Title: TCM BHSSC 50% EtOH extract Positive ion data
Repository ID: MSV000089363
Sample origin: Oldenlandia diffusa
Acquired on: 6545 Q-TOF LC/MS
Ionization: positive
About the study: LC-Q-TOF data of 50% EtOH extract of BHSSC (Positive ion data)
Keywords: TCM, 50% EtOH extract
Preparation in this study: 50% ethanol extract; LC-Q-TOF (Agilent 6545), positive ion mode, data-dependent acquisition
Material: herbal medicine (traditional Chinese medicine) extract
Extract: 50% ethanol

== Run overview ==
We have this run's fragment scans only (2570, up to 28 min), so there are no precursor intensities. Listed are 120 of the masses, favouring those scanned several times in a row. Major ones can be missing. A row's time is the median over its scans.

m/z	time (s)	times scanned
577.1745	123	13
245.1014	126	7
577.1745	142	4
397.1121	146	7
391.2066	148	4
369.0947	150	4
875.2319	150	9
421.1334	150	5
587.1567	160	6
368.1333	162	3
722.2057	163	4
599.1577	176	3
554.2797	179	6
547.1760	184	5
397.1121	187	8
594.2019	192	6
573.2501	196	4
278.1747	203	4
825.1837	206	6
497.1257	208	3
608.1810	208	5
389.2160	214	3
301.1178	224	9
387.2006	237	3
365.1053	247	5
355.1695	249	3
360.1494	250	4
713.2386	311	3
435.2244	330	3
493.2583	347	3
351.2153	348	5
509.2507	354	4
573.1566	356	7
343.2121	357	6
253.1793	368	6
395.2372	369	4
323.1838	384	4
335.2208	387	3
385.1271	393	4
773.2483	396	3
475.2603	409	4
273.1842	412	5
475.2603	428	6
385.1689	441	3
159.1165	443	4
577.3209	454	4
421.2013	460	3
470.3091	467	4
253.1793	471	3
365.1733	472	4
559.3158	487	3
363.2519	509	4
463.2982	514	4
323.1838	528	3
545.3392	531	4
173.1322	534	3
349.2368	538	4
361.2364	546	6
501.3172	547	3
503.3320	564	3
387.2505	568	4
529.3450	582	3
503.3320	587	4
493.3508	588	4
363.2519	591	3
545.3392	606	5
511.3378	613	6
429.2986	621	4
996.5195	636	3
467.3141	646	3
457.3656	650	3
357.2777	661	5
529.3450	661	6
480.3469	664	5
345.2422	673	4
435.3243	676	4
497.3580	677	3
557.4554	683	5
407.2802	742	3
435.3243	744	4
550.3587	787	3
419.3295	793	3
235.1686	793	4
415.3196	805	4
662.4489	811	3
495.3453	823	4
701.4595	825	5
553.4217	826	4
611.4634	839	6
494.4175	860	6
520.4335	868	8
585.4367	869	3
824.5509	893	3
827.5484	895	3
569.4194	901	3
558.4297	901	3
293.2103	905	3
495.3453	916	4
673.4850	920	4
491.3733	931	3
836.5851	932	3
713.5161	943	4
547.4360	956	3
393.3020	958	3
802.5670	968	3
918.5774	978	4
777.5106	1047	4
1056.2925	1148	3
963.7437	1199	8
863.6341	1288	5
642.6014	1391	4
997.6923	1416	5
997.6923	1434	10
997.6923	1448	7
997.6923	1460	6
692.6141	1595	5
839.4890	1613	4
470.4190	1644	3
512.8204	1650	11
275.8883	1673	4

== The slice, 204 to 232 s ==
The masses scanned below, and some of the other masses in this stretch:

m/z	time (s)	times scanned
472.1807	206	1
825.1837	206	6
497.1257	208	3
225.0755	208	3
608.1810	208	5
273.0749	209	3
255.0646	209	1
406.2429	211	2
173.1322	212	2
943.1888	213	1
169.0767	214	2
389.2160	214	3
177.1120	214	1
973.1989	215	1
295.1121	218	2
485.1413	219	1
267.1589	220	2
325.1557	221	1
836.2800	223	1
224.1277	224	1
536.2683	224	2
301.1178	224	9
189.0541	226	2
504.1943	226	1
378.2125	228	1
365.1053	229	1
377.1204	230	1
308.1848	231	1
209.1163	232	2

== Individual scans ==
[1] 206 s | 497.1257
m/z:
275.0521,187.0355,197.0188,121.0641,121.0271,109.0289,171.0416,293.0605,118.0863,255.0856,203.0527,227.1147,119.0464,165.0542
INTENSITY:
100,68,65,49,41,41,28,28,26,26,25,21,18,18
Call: Best ion formula, uncertain: C20H26NaO13+. Estimated probability 0.72.
Fragment ions:
m/z 293.0605 C12H14NaO7+
m/z 255.0856 C12H15O6+
m/z 197.0188 C10H6NaO3+
m/z 187.0355 C9H8NaO3+
m/z 171.0416 C9H8NaO2+
m/z 165.0542 C9H9O3+
m/z 121.0641 C8H9O+
m/z 121.0271 C7H5O2+
m/z 119.0464 C6H8NaO+
m/z 109.0289 C6H5O2+

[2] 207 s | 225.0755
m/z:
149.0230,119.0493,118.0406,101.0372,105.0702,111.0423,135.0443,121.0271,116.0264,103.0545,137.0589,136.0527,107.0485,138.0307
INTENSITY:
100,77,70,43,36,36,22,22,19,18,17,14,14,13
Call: Likely formula C11H12O5 ([M+H]+, ion C11H13O5+). Estimated probability 1.00.
Ranked candidates for C11H12O5 [M+H]+:
Sinapic acid, COc1cc(C=CC(=O)O)cc(OC)c1O (45%)
Reticulone, COc1c(O)c(O)cc(CC(C)=O)c1C=O (4%)
none of these (51%)
Fragment ions:
m/z 149.0230 C8H5O3+ loss of C3H8O2
m/z 137.0589 C8H9O2+ loss of C3H4O3
m/z 135.0443 C8H7O2+ loss of C3H6O3
m/z 121.0271 C7H5O2+
m/z 119.0493 C8H7O+
m/z 111.0423 C6H7O2+
m/z 107.0485 C7H7O+
m/z 105.0702 C8H9+
m/z 103.0545 C8H7+
m/z 101.0372 C8H5+

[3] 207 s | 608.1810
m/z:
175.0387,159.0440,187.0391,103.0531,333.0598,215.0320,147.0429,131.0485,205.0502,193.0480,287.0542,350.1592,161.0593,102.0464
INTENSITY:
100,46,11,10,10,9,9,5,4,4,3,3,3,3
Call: Formula candidates: C24H34NO17+, score 0.26.

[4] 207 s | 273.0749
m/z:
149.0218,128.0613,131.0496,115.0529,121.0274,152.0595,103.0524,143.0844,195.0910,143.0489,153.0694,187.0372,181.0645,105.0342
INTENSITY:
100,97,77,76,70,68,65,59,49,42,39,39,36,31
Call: Likely formula C15H12O5 ([M+H]+, ion C15H13O5+). Estimated probability 0.93.
Fragment ions:
m/z 187.0372 C11H7O3+ loss of C4H6O2
m/z 181.0645 C13H9O+ loss of C2H4O4
m/z 153.0694 C12H9+
m/z 149.0218 C8H5O3+
m/z 143.0844 C11H11+
m/z 143.0489 C10H7O+
m/z 131.0496 C9H7O+
m/z 121.0274 C7H5O2+
m/z 115.0529 C9H7+
m/z 105.0342 C7H5O+
m/z 103.0524 C8H7+

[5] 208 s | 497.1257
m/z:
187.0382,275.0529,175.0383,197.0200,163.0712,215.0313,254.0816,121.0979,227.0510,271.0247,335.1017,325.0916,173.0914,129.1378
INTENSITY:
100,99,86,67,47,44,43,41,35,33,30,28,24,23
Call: [M+Na]+ of C20H26O13; a weak lead is CC(=O)OCC1=CC(OC(C)=O)C2C(C(=O)O)=COC(OC3OC(CO)C(O)C(O)C3O)C12 or something close to it. Estimated probability 0.51.
Ranked candidates for C20H26O13 [M+Na]+:
CC(=O)OCC1=CC(OC(C)=O)C2C(C(=O)O)=COC(OC3OC(CO)C(O)C(O)C3O)C12 (19%)
CC(=O)OCC1=CC(O)C2C(C(=O)O)=COC(OC3OC(COC(C)=O)C(O)C(O)C3O)C12 (in silico) (3%)
none of these (78%)
Fragment ions:
m/z 325.0916 C15H17O8+
m/z 227.0510 C8H12NaO6+
m/z 197.0200 C10H6NaO3+
m/z 187.0382 C11H7O3+
m/z 175.0383 C10H7O3+
m/z 163.0712 C8H12NaO2+

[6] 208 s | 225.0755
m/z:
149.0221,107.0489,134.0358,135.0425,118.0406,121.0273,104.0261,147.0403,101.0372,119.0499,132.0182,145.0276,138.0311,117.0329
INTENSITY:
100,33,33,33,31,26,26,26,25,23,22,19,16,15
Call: Likely formula C11H12O5 ([M+H]+, ion C11H13O5+). Estimated probability 1.00.
Ranked candidates for C11H12O5 [M+H]+:
Sinapic acid, COc1cc(C=CC(=O)O)cc(OC)c1O (30%)
3-(3-hydroxy-4,5-dimethoxyphenyl)prop-2-enoic acid, COc1cc(C=CC(=O)O)cc(O)c1OC (8%)
2-acetyl-3,5-dimethoxybenzoic acid, COc1cc(OC)c(C(C)=O)c(C(=O)O)c1 (4%)
none of these (58%)
Fragment ions:
m/z 149.0221 C8H5O3+ loss of C3H8O2
m/z 145.0276 C9H5O2+
m/z 135.0425 C8H7O2+ loss of C3H6O3
m/z 121.0273 C7H5O2+
m/z 119.0499 C8H7O+
m/z 117.0329 C8H5O+
m/z 107.0489 C7H7O+
m/z 101.0372 C8H5+

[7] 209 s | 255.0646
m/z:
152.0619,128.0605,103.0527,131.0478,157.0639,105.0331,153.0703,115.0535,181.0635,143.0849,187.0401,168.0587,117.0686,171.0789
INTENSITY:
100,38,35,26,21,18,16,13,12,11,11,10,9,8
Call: Comes out with scan 4, and the two masses fit one molecule, C15H12O5, as [M+H]+ there and [M+H-H2O]+ here. So this ion is probably C15H11O4+.
Fragment ions:
m/z 181.0635 C13H9O+ loss of C2H2O3
m/z 171.0789 C12H11O+ loss of C3O3
m/z 157.0639 C11H9O+ loss of C4H2O3
m/z 153.0703 C12H9+
m/z 131.0478 C9H7O+
m/z 115.0535 C9H7+
m/z 105.0331 C7H5O+
m/z 103.0527 C8H7+

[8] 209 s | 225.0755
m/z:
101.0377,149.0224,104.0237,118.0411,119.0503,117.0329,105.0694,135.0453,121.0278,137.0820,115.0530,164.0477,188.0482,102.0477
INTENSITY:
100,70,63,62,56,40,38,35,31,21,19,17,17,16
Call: Likely formula C11H12O5 ([M+H]+, ion C11H13O5+). A better scan would help confirm this. Estimated probability 0.93.
Ranked candidates for C11H12O5 [M+H]+:
Sinapic acid, COc1cc(C=CC(=O)O)cc(OC)c1O (27%)
3-(3-hydroxy-4,5-dimethoxyphenyl)prop-2-enoic acid, COc1cc(C=CC(=O)O)cc(O)c1OC (7%)
2-acetyl-3,5-dimethoxybenzoic acid, COc1cc(OC)c(C(C)=O)c(C(=O)O)c1 (4%)
none of these (62%)
Fragment ions:
m/z 149.0224 C8H5O3+ loss of C3H8O2
m/z 121.0278 C7H5O2+
m/z 117.0329 C8H5O+
m/z 115.0530 C9H7+
m/z 105.0694 C8H9+
m/z 101.0377 C8H5+

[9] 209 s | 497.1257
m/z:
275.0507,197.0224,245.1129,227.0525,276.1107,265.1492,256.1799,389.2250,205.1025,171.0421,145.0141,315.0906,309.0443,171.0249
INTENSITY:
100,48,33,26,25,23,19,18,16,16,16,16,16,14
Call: Likely formula C20H26O13 ([M+Na]+, ion C20H26NaO13+). A better scan would help confirm this. Estimated probability 0.86.
Ranked candidates for C20H26O13 [M+Na]+:
CC(=O)OCC1=CC(OC(C)=O)C2C(C(=O)O)=COC(OC3OC(CO)C(O)C(O)C3O)C12 (16%)
CC(=O)OCC1=CC(O)C2C(C(=O)O)=COC(OC3OC(COC(C)=O)C(O)C(O)C3O)C12 (in silico) (3%)
none of these (81%)
Fragment ions:
m/z 315.0906 C10H19O11+
m/z 275.0507 C12H12NaO6+
m/z 245.1129 C13H18NaO3+
m/z 171.0249 C5H8NaO5+

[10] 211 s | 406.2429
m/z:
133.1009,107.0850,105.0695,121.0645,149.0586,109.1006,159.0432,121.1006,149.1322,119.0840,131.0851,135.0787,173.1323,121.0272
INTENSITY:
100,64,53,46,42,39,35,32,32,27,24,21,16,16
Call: Likely formula C19H32O8 ([M+NH4]+, ion C19H36NO8+). Estimated probability 0.97.
Fragment ions:
m/z 173.1323 C13H17+
m/z 159.0432 C10H7O2+
m/z 149.1322 C11H17+
m/z 149.0586 C9H9O2+
m/z 135.0787 C9H11O+
m/z 133.1009 C10H13+
m/z 131.0851 C10H11+
m/z 121.1006 C9H13+
m/z 121.0645 C8H9O+
m/z 121.0272 C7H5O2+
m/z 119.0840 C9H11+
m/z 109.1006 C8H13+
m/z 107.0850 C8H11+
m/z 105.0695 C8H9+

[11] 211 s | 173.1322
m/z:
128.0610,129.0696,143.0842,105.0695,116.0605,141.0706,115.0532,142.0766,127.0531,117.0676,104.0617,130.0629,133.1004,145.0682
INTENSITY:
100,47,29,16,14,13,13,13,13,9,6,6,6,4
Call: The ion is C13H17+.

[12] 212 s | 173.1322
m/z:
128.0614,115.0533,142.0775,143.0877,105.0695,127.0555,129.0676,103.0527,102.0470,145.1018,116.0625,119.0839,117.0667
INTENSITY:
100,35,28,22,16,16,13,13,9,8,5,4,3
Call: The ion is C13H17+.

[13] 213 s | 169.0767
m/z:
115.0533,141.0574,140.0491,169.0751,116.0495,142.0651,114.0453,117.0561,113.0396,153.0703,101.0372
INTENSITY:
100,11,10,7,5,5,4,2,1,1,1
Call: Likely formula C11H8N2 ([M+H]+, ion C11H9N2+). Estimated probability 0.90. Likely class: Indoles and derivatives.
Ranked candidates for C11H8N2 [M+H]+:
Norharman, c1ccc2c(c1)[nH]c1cnccc12 (6%)
Carboline, c1ccc2c(c1)[nH]c1ncccc12 (5%)
none of these (89%)
Fragment ions:
m/z 169.0751 precursor
m/z 142.0651 C10H8N+ loss of HCN
m/z 140.0491 C10H6N+ loss of CH3N
m/z 116.0495 C8H6N+ loss of C3H3N
m/z 115.0533 C9H7+ loss of C2H2N2

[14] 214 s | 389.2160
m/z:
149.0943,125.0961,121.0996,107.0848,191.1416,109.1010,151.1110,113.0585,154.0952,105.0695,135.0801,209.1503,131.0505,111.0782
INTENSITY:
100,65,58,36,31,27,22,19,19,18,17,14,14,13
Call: Comes out with scan 10, and together they fit one molecule, C19H32O8, as [M+NH4]+ there and [M+H]+ here. So this ion is probably C19H33O8+.
Fragment ions:
m/z 191.1416 C13H19O+
m/z 151.1110 C10H15O+
m/z 149.0943 C10H13O+
m/z 135.0801 C9H11O+
m/z 125.0961 C8H13O+
m/z 121.0996 C9H13+
m/z 113.0585 C6H9O2+
m/z 109.1010 C8H13+
m/z 107.0848 C8H11+
m/z 105.0695 C8H9+

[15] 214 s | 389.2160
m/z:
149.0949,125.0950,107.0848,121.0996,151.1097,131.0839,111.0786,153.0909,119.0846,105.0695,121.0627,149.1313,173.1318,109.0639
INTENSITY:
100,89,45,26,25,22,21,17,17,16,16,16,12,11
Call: Elutes with scan 10, and the two masses fit one molecule, C19H32O8, as [M+NH4]+ there and [M+H]+ here. The ion is then C19H33O8+.
Fragment ions:
m/z 173.1318 C13H17+
m/z 153.0909 C9H13O2+
m/z 149.1313 C11H17+
m/z 149.0949 C10H13O+
m/z 131.0839 C10H11+
m/z 125.0950 C8H13O+
m/z 121.0996 C9H13+
m/z 119.0846 C9H11+
m/z 109.0639 C7H9O+
m/z 107.0848 C8H11+
m/z 105.0695 C8H9+

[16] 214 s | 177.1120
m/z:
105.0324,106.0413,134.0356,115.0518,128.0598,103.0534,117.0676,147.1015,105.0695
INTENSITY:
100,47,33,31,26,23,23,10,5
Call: Precursor loses CH2O to 147.1015.

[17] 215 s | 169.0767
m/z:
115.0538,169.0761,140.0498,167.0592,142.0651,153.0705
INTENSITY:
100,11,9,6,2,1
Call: Tentatively Norharman, c1ccc2c(c1)[nH]c1cnccc12 (C11H8N2, [M+H]+). Estimated probability 0.52.
Ranked candidates for C11H8N2 [M+H]+:
Norharman, c1ccc2c(c1)[nH]c1cnccc12 (52%)
5-Carboline, c1ccc2c(c1)[nH]c1ccncc12 (4%)
none of these (44%)
Fragment ions:
m/z 169.0761 precursor
m/z 140.0498 C10H6N+ loss of CH3N
m/z 115.0538 C9H7+ loss of C2H2N2

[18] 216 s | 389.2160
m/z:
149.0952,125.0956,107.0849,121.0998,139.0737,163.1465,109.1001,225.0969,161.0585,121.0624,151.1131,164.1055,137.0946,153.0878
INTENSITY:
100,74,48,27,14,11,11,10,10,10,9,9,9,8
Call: Elutes with scan 10, and together they fit one molecule, C19H32O8, as [M+NH4]+ there and [M+H]+ here. So this ion is probably C19H33O8+.
Fragment ions:
m/z 225.0969 C8H17O7+
m/z 163.1465 C12H19+
m/z 161.0585 C10H9O2+
m/z 149.0952 C10H13O+
m/z 139.0737 C8H11O2+
m/z 137.0946 C9H13O+
m/z 125.0956 C8H13O+
m/z 121.0998 C9H13+
m/z 109.1001 C8H13+
m/z 107.0849 C8H11+

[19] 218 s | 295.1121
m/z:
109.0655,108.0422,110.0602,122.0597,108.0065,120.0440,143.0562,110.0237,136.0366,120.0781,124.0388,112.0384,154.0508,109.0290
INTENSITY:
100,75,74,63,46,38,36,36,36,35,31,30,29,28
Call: Formula candidates: C10H19N2O8+, score 0.09. Low-mass fragments fit 110.0237 C5H4NO2+, 109.0655 C7H9O+, 109.0290 C6H5O2+.

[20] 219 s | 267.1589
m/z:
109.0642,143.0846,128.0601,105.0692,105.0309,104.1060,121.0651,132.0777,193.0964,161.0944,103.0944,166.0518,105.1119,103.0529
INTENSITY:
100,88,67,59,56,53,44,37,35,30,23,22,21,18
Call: Likely formula C15H22O4 ([M+H]+, ion C15H23O4+). Estimated probability 0.81.
Fragment ions:
m/z 161.0944 C11H13O+
m/z 143.0846 C11H11+
m/z 121.0651 C8H9O+
m/z 109.0642 C7H9O+
m/z 105.0692 C8H9+
m/z 103.0529 C8H7+

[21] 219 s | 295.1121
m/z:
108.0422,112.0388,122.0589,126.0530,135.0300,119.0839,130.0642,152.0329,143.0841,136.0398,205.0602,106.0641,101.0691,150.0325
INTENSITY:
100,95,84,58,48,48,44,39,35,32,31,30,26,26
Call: Low-mass fragments fit 112.0388 C5H6NO2+.

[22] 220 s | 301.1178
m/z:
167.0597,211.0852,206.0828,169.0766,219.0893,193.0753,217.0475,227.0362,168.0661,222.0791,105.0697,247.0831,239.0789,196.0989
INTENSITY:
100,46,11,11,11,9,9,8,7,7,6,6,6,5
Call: Likely formula C16H16N2O4 ([M+H]+, ion C16H17N2O4+). Estimated probability 0.96. Likely class: Harmala alkaloids.
Ranked candidates for C16H16N2O4 [M+H]+:
3,4,5-trihydroxy-1-(9H-pyrido[3,4-b]indol-1-yl)pentan-1-one, O=C(CC(O)C(O)CO)c1nccc2c1[nH]c1ccccc12 (51%)
none of these (49%)
Fragment ions:
m/z 239.0789 C14H11N2O2+ loss of C2H6O2
m/z 219.0893 C15H11N2+
m/z 217.0475 C12H9O4+ loss of C4H8N2
m/z 211.0852 C13H11N2O+ loss of C3H6O3
m/z 193.0753 C13H9N2+
m/z 169.0766 C11H9N2+
m/z 167.0597 C11H7N2+
m/z 105.0697 C8H9+

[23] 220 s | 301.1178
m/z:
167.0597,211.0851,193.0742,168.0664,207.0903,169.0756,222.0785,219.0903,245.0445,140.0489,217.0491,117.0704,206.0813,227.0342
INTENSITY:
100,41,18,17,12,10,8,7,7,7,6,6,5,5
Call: Likely formula C16H16N2O4 ([M+H]+, ion C16H17N2O4+). Estimated probability 0.96. Likely class: Harmala alkaloids.
Ranked candidates for C16H16N2O4 [M+H]+:
3,4,5-trihydroxy-1-(9H-pyrido[3,4-b]indol-1-yl)pentan-1-one, O=C(CC(O)C(O)CO)c1nccc2c1[nH]c1ccccc12 (51%)
none of these (49%)
Fragment ions:
m/z 227.0342 C13H7O4+ loss of C3H10N2
m/z 219.0903 C15H11N2+
m/z 217.0491 C12H9O4+ loss of C4H8N2
m/z 211.0851 C13H11N2O+ loss of C3H6O3
m/z 207.0903 C14H11N2+ loss of C2H6O4
m/z 206.0813 C11H12NO3+ loss of C5H5NO
m/z 193.0742 C13H9N2+
m/z 169.0756 C11H9N2+
m/z 168.0664 C8H10NO3+
m/z 167.0597 C11H7N2+
m/z 140.0489 C10H6N+
m/z 117.0704 C9H9+

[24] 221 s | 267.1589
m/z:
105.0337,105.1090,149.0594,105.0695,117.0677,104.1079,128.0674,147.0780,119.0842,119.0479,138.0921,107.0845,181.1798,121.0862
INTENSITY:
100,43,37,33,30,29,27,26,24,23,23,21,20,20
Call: Likely formula C15H22O4 ([M+H]+, ion C15H23O4+). Some main peaks are unassigned, so the spectrum may be mixed.

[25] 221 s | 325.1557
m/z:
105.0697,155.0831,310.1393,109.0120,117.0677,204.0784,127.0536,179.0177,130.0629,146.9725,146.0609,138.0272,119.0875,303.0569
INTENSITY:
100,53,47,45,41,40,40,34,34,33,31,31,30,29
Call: Low-mass fragments fit 127.0536 C10H7+, 105.0697 C8H9+.

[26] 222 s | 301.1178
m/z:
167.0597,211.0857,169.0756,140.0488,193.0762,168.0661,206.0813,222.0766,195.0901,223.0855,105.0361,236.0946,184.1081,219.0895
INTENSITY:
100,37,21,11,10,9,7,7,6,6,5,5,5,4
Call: Likely formula C16H16N2O4 ([M+H]+, ion C16H17N2O4+). Estimated probability 0.97.
Ranked candidates for C16H16N2O4 [M+H]+:
3,4,5-trihydroxy-1-(9H-pyrido[3,4-b]indol-1-yl)pentan-1-one, O=C(CC(O)C(O)CO)c1nccc2c1[nH]c1ccccc12 (51%)
none of these (49%)
Fragment ions:
m/z 223.0855 C14H11N2O+ loss of C2H6O3
m/z 222.0766 C11H12NO4+ loss of C5H5N
m/z 219.0895 C15H11N2+
m/z 211.0857 C13H11N2O+ loss of C3H6O3
m/z 206.0813 C11H12NO3+ loss of C5H5NO
m/z 195.0901 C13H11N2+
m/z 193.0762 C13H9N2+
m/z 169.0756 C11H9N2+
m/z 168.0661 C8H10NO3+
m/z 167.0597 C11H7N2+
m/z 140.0488 C10H6N+

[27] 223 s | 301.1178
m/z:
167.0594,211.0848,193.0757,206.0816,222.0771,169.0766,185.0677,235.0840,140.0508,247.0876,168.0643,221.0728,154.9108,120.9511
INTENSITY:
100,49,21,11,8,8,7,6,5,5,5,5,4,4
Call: Likely formula C16H16N2O4 ([M+H]+, ion C16H17N2O4+). Estimated probability 0.97. Likely class: Harmala alkaloids.
Ranked candidates for C16H16N2O4 [M+H]+:
3,4,5-trihydroxy-1-(9H-pyrido[3,4-b]indol-1-yl)pentan-1-one, O=C(CC(O)C(O)CO)c1nccc2c1[nH]c1ccccc12 (51%)
none of these (49%)
Fragment ions:
m/z 247.0876 C16H11N2O+ loss of 3 H2O
m/z 235.0840 C15H11N2O+
m/z 222.0771 C11H12NO4+ loss of C5H5N
m/z 211.0848 C13H11N2O+ loss of C3H6O3
m/z 206.0816 C11H12NO3+ loss of C5H5NO
m/z 193.0757 C13H9N2+
m/z 169.0766 C11H9N2+
m/z 167.0594 C11H7N2+

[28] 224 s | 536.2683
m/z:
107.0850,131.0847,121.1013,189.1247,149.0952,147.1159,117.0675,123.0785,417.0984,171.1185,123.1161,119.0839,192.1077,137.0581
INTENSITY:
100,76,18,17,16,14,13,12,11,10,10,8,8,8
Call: Low-mass fragments fit 121.1013 C9H13+, 107.0850 C8H11+.

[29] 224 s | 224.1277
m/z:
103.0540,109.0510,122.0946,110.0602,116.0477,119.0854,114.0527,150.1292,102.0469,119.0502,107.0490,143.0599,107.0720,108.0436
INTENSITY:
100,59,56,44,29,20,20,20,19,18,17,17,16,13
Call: Best ion formula, uncertain: C12H18NO3+. Estimated probability 0.71.
Fragment ions:
m/z 122.0946 C8H12N+
m/z 119.0854 C9H11+
m/z 119.0502 C8H7O+
m/z 116.0477 C8H6N+
m/z 110.0602 C6H8NO+
m/z 108.0436 C6H6NO+
m/z 107.0490 C7H7O+
m/z 103.0540 C8H7+

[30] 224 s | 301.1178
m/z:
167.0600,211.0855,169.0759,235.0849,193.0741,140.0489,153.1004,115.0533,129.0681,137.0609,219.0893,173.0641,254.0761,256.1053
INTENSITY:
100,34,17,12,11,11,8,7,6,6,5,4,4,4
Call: Likely formula C16H16N2O4 ([M+H]+, ion C16H17N2O4+). Estimated probability 0.97.
Ranked candidates for C16H16N2O4 [M+H]+:
3,4,5-trihydroxy-1-(9H-pyrido[3,4-b]indol-1-yl)pentan-1-one, O=C(CC(O)C(O)CO)c1nccc2c1[nH]c1ccccc12 (51%)
none of these (49%)
Fragment ions:
m/z 235.0849 C15H11N2O+
m/z 219.0893 C15H11N2+
m/z 211.0855 C13H11N2O+ loss of C3H6O3
m/z 193.0741 C13H9N2+
m/z 169.0759 C11H9N2+
m/z 167.0600 C11H7N2+
m/z 153.1004 C8H13N2O+
m/z 140.0489 C10H6N+
m/z 129.0681 C10H9+
m/z 115.0533 C9H7+

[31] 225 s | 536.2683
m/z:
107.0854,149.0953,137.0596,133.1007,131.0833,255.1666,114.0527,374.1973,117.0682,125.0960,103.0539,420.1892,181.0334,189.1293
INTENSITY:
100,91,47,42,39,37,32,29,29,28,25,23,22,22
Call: Low-mass fragments fit 133.1007 C10H13+, 107.0854 C8H11+, 103.0539 C8H7+.

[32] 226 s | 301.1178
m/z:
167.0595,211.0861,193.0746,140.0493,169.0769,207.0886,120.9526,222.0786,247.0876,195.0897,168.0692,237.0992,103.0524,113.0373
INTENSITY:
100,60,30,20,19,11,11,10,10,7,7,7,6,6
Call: Likely formula C16H16N2O4 ([M+H]+, ion C16H17N2O4+). Estimated probability 0.96.
Ranked candidates for C16H16N2O4 [M+H]+:
3,4,5-trihydroxy-1-(9H-pyrido[3,4-b]indol-1-yl)pentan-1-one, O=C(CC(O)C(O)CO)c1nccc2c1[nH]c1ccccc12 (51%)
none of these (49%)
Fragment ions:
m/z 247.0876 C16H11N2O+ loss of 3 H2O
m/z 211.0861 C13H11N2O+ loss of C3H6O3
m/z 195.0897 C13H11N2+
m/z 193.0746 C13H9N2+
m/z 169.0769 C11H9N2+
m/z 167.0595 C11H7N2+
m/z 140.0493 C10H6N+
m/z 113.0373 C9H5+

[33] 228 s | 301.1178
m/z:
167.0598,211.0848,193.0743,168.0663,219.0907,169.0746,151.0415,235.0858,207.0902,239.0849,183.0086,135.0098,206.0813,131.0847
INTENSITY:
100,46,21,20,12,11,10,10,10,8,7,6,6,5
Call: Likely formula C16H16N2O4 ([M+H]+, ion C16H17N2O4+). Estimated probability 0.95.
Ranked candidates for C16H16N2O4 [M+H]+:
3,4,5-trihydroxy-1-(9H-pyrido[3,4-b]indol-1-yl)pentan-1-one, O=C(CC(O)C(O)CO)c1nccc2c1[nH]c1ccccc12 (51%)
none of these (49%)
Fragment ions:
m/z 235.0858 C15H11N2O+
m/z 219.0907 C15H11N2+
m/z 211.0848 C13H11N2O+ loss of C3H6O3
m/z 207.0902 C14H11N2+ loss of C2H6O4
m/z 206.0813 C11H12NO3+ loss of C5H5NO
m/z 193.0743 C13H9N2+
m/z 169.0746 C11H9N2+
m/z 168.0663 C8H10NO3+
m/z 167.0598 C11H7N2+
m/z 131.0847 C10H11+

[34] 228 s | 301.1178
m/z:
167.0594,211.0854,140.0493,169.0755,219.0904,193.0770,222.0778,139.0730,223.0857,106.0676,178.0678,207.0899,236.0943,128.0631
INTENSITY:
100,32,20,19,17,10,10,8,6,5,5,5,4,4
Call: Likely formula C16H16N2O4 ([M+H]+, ion C16H17N2O4+). Estimated probability 0.96. Likely class: Harmala alkaloids.
Ranked candidates for C16H16N2O4 [M+H]+:
3,4,5-trihydroxy-1-(9H-pyrido[3,4-b]indol-1-yl)pentan-1-one, O=C(CC(O)C(O)CO)c1nccc2c1[nH]c1ccccc12 (51%)
none of these (49%)
Fragment ions:
m/z 223.0857 C14H11N2O+ loss of C2H6O3
m/z 219.0904 C15H11N2+
m/z 211.0854 C13H11N2O+ loss of C3H6O3
m/z 207.0899 C14H11N2+ loss of C2H6O4
m/z 193.0770 C13H9N2+
m/z 169.0755 C11H9N2+
m/z 167.0594 C11H7N2+
m/z 140.0493 C10H6N+

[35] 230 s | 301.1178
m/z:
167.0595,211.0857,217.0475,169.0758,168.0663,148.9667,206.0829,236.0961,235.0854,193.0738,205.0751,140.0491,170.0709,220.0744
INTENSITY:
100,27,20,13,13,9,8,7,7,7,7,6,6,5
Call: Likely formula C16H16N2O4 ([M+H]+, ion C16H17N2O4+). Estimated probability 0.93.
Ranked candidates for C16H16N2O4 [M+H]+:
3,4,5-trihydroxy-1-(9H-pyrido[3,4-b]indol-1-yl)pentan-1-one, O=C(CC(O)C(O)CO)c1nccc2c1[nH]c1ccccc12 (51%)
none of these (49%)
Fragment ions:
m/z 235.0854 C15H11N2O+
m/z 220.0744 C15H10NO+
m/z 217.0475 C12H9O4+ loss of C4H8N2
m/z 211.0857 C13H11N2O+ loss of C3H6O3
m/z 205.0751 C14H9N2+
m/z 193.0738 C13H9N2+
m/z 169.0758 C11H9N2+
m/z 168.0663 C8H10NO3+
m/z 167.0595 C11H7N2+
m/z 140.0491 C10H6N+

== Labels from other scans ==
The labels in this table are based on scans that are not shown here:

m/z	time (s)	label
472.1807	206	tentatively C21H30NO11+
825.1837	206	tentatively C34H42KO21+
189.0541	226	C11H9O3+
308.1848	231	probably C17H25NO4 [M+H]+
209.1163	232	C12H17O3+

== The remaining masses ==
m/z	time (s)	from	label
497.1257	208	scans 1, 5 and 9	tentatively CC(=O)OCC1=CC(OC(C)=O)C2C(C(=O)O)=COC(OC3OC(CO)C(O)C(O)C3O)C12 or an isomer, C20H26O13 [M+Na]+
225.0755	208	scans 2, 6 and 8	probably C11H12O5 [M+H]+
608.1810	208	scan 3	no label
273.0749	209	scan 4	probably C15H12O5 [M+H]+
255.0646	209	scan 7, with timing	probably [M+H-H2O]+ of the molecule that gives 273.0749 (C15H12O5)
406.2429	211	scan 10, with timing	probably [M+NH4]+ of the molecule that gives 389.2160 (C19H32O8)
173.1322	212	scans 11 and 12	probably C13H17+
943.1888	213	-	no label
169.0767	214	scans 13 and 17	tentatively Norharman, C11H8N2 [M+H]+
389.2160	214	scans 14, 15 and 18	probably C19H32O8 [M+H]+
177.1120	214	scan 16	no label
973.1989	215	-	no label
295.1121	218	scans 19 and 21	no label
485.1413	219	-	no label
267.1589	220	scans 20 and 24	probably C15H22O4 [M+H]+
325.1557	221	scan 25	no label
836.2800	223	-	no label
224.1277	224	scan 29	tentatively C12H18NO3+
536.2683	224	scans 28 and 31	no label
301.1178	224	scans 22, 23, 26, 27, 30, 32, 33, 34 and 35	probably C16H16N2O4 [M+H]+
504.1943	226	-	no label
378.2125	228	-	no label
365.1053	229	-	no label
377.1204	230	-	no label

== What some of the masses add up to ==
- At 209 s, 2 masses probably come from one molecule, C15H12O5: 273.0749 [M+H]+ and 255.0646 [M+H-H2O]+.
- At 214 s, 2 masses probably come from one molecule, C19H32O8: 389.2160 [M+H]+ and 406.2429 [M+NH4]+.